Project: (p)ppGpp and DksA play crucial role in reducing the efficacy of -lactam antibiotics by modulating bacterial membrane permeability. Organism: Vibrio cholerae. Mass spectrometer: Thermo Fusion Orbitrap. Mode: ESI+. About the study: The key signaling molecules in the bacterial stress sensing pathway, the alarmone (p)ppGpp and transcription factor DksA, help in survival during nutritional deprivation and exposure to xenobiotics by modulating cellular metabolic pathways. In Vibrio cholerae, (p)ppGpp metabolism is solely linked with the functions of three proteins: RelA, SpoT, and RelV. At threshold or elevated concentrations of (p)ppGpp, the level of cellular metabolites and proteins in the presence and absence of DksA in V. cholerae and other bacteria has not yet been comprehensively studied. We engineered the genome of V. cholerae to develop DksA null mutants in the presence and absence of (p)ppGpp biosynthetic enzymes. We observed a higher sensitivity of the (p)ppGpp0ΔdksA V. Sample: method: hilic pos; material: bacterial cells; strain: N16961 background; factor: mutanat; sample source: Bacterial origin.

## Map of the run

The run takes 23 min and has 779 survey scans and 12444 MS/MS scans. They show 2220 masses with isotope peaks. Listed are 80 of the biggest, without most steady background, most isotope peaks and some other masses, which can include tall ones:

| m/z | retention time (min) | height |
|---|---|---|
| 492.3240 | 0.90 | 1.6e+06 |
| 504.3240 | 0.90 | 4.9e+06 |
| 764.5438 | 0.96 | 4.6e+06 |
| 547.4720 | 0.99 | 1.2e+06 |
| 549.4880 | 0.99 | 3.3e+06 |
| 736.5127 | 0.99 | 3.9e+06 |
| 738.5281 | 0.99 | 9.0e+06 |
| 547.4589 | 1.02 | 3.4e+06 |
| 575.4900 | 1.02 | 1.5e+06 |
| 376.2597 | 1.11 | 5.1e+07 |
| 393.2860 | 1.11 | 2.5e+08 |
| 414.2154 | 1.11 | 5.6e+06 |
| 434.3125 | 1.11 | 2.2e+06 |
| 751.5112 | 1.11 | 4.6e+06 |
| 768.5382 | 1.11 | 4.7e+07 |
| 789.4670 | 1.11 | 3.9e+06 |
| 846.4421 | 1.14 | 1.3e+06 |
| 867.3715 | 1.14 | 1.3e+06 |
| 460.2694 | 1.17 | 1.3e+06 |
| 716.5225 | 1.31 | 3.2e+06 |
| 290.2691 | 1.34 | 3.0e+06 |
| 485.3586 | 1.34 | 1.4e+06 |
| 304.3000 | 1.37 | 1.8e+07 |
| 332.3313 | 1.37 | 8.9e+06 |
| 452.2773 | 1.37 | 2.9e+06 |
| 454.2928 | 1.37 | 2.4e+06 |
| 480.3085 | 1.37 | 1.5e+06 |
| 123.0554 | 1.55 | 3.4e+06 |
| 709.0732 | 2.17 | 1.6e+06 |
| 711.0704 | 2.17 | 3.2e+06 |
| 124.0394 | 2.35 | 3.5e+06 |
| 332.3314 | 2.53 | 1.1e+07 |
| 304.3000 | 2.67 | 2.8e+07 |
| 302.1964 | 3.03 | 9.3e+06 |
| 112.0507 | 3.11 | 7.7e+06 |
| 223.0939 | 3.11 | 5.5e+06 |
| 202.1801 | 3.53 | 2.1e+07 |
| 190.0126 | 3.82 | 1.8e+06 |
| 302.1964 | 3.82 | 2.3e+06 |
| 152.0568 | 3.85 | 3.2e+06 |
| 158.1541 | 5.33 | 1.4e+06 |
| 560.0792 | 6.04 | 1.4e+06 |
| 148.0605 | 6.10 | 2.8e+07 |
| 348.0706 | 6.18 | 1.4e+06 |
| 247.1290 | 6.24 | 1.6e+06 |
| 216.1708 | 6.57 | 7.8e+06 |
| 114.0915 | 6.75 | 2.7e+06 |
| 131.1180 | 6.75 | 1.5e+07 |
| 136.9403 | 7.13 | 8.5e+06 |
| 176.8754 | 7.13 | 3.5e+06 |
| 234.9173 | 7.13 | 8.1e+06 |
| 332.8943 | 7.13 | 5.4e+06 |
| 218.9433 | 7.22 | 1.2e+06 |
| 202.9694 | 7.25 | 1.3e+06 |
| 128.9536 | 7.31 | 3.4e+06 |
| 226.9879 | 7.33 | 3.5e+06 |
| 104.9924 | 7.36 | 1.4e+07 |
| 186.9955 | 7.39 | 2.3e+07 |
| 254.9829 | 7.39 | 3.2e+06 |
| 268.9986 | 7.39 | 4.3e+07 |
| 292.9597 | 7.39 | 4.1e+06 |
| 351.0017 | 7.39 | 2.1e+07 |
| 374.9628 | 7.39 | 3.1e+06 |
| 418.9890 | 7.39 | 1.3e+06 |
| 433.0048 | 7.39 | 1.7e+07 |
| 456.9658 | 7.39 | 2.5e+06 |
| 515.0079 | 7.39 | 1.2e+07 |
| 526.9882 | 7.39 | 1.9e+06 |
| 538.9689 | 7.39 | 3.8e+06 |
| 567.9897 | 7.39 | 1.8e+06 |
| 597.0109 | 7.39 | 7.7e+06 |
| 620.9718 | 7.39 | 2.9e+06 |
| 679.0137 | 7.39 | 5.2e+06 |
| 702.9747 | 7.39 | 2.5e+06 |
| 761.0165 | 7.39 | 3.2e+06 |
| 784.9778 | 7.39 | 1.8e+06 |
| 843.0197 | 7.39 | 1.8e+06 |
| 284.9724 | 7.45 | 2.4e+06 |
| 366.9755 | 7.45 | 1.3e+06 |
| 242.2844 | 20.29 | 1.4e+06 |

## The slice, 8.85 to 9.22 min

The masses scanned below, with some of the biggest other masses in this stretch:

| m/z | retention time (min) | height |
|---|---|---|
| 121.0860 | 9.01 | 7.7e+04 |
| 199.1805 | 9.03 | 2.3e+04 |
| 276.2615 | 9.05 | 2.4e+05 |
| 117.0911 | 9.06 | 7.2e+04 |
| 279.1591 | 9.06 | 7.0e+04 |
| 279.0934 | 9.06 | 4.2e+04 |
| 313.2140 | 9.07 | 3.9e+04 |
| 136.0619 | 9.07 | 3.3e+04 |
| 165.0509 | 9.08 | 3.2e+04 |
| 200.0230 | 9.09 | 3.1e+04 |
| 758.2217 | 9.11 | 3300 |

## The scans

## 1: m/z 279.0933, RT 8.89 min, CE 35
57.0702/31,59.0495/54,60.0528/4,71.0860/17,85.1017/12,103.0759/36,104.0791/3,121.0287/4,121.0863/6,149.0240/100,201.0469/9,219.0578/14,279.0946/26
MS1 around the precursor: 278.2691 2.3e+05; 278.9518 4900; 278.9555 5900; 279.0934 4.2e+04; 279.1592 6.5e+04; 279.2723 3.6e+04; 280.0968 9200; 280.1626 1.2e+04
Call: Best ion formula, uncertain: C18H16OP+. Some main peaks are unassigned, so the spectrum may be mixed. The spectrum may be mixed.

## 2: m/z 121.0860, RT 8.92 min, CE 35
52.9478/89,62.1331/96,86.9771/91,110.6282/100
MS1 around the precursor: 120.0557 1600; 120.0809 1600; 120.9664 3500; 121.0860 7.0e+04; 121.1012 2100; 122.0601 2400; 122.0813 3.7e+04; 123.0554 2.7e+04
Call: Best ion formula, uncertain: C5H13O3+. This ion alone may not settle the call. Some main peaks are unassigned, so the spectrum may be mixed.

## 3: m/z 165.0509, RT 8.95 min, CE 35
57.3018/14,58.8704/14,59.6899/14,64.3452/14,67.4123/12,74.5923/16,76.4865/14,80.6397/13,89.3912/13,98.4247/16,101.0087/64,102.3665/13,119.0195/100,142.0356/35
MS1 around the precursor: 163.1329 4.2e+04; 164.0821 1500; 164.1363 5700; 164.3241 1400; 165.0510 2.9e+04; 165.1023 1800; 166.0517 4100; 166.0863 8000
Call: Probably not a sample metabolite as such: magnesium adduct ion, MgC6H9N2O2+.

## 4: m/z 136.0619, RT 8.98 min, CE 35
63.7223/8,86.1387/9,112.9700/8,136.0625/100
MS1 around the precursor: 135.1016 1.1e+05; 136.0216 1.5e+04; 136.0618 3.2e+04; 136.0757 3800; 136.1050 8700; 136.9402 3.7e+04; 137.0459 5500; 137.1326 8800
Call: Composition C5H6N5+; not identified further. A better scan would help confirm this.

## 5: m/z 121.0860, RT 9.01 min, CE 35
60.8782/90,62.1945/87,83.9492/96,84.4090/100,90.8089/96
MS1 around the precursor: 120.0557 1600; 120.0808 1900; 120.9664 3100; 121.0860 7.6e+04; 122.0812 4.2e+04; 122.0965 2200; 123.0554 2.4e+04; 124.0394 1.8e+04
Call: Best ion formula, uncertain: C5H13O3+. A better scan would help confirm this. Some main peaks are unassigned, so the spectrum may be mixed.

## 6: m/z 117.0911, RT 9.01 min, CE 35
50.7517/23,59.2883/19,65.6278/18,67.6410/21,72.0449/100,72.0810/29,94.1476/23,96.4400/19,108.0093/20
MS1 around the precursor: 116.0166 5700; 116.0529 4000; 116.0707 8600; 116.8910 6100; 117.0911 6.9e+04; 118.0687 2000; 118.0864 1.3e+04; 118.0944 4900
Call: Ion C6H13O2+, likely [M+H]+ of C6H12O2; structure open. Some main peaks are unassigned, so the spectrum may be mixed.

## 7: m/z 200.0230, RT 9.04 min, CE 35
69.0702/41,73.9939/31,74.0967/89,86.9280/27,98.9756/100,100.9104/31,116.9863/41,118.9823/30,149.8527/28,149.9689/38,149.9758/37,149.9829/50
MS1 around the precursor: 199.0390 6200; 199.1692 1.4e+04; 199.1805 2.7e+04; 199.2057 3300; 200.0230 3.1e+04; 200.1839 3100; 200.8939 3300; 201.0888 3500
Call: Likely inorganic or metal-containing ion.

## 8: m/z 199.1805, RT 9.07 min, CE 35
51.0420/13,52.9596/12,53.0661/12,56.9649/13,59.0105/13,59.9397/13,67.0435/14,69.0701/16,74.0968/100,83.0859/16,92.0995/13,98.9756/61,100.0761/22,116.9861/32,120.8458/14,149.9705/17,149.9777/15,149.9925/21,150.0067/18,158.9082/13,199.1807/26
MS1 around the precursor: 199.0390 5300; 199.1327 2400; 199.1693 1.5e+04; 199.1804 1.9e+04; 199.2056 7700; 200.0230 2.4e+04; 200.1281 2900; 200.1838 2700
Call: Composition C11H23N2O+; not identified further. A better scan would help confirm this. Some main peaks are unassigned, so the spectrum may be mixed. The spectrum may be mixed.

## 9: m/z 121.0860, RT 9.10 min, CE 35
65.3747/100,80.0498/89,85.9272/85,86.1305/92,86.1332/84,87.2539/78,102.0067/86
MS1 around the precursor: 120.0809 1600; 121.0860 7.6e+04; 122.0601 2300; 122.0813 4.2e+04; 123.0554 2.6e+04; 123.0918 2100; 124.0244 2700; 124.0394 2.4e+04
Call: Best ion formula, uncertain: C5H13O3+. Some main peaks are unassigned, so the spectrum may be mixed.

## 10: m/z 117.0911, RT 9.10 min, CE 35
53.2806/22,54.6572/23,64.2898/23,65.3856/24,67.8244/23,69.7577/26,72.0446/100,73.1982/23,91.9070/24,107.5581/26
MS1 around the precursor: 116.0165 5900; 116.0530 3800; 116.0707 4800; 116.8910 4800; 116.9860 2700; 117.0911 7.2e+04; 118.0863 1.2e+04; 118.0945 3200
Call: Best ion formula, uncertain: C6H13O2+. Some main peaks are unassigned, so the spectrum may be mixed.

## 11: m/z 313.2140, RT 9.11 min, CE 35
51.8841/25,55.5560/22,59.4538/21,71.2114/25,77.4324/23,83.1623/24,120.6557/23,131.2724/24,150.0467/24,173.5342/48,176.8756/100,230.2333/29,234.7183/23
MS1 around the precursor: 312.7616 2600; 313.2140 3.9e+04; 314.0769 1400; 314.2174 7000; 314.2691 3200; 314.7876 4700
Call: Composition C16H34KO3+; not identified further. This ion alone may not settle the call. Some main peaks are unassigned, so the spectrum may be mixed.

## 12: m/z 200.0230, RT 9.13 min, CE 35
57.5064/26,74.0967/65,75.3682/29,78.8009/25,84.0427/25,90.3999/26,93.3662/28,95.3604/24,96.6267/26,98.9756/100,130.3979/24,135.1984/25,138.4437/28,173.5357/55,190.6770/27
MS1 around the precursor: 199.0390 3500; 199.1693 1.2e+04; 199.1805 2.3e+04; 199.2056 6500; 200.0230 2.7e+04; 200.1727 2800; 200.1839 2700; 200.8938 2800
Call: Likely inorganic or metal-containing ion. A better scan would help confirm this.

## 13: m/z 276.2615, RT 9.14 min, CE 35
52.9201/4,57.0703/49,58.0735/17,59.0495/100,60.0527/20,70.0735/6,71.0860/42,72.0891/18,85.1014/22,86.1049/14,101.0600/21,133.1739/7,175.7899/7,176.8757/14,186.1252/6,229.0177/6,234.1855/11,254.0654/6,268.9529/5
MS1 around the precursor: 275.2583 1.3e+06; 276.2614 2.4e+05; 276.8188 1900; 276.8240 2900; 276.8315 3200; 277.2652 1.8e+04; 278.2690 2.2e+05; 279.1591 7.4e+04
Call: Ion C16H35O3+, likely [M+H]+ of C16H34O3; structure open. What was isolated is the M+1 isotope of that ion.

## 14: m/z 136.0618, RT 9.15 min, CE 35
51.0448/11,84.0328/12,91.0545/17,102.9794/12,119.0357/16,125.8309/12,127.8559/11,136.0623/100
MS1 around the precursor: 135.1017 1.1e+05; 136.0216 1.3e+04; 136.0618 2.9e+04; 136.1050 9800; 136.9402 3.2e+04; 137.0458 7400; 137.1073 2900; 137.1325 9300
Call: Mass differences fit NH3 to 119.0357. Best ion formula, uncertain: C5H6N5+.

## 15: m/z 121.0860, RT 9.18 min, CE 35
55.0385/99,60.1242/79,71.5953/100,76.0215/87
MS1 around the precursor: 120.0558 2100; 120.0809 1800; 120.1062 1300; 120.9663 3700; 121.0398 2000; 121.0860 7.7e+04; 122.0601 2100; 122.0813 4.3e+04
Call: Composition C5H13O3+; not identified further. This ion alone may not settle the call. Some main peaks are unassigned, so the spectrum may be mixed.

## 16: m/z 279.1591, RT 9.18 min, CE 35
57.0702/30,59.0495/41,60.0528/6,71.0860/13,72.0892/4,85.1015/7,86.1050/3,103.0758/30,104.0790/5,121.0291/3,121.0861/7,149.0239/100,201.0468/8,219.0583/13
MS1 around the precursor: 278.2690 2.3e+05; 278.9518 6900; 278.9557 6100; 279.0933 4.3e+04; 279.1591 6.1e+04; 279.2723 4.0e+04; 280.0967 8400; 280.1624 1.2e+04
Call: Ion C16H23O4+, likely [M+H]+ of C16H22O4; structure open. Class: Benzene and substituted derivatives. The spectrum may be mixed.
Ranked candidates for C16H22O4 [M+H]+: Octyl hydrogen phthalate, CCCCCCCCOC(=O)c1ccccc1C(=O)O (0.21); Diisobutyl phthalate, CC(C)COC(=O)c1ccccc1C(=O)OCC(C)C (0.08); Dibutyl phthalate, CCCCOC(=O)c1ccccc1C(=O)OCCCC (0.06); none of these (0.65)

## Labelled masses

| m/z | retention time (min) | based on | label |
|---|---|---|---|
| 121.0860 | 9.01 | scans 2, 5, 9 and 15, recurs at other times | tentatively C5H13O3+ (the spectrum may be mixed) (perhaps background, or a peak's tail) |
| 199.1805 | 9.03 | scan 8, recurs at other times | probably C11H23N2O+ (the spectrum may be mixed) (perhaps background, or a peak's tail) |
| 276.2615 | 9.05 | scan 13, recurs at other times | perhaps an isotope peak of C16H35O3+ (perhaps background, or a peak's tail) |
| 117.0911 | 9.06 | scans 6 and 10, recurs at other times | probably C6H12O2 [M+H]+ (the spectrum may be mixed) (perhaps background, or a peak's tail) |
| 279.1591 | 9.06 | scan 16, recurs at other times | probably C16H22O4 [M+H]+ (the spectrum may be mixed) (perhaps background, or a peak's tail) |
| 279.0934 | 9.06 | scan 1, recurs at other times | tentatively C18H16OP+ (the spectrum may be mixed) (perhaps background, or a peak's tail) |
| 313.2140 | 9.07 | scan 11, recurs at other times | probably C16H34KO3+ (the spectrum may be mixed) (perhaps background, or a peak's tail) |
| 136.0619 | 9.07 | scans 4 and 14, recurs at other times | probably C5H6N5+ (perhaps background, or a peak's tail) |
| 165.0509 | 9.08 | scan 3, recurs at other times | probably a magnesium adduct ion (perhaps background, or a peak's tail) |
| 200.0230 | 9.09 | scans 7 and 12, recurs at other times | probably an inorganic or metal-containing ion (perhaps background, or a peak's tail) |
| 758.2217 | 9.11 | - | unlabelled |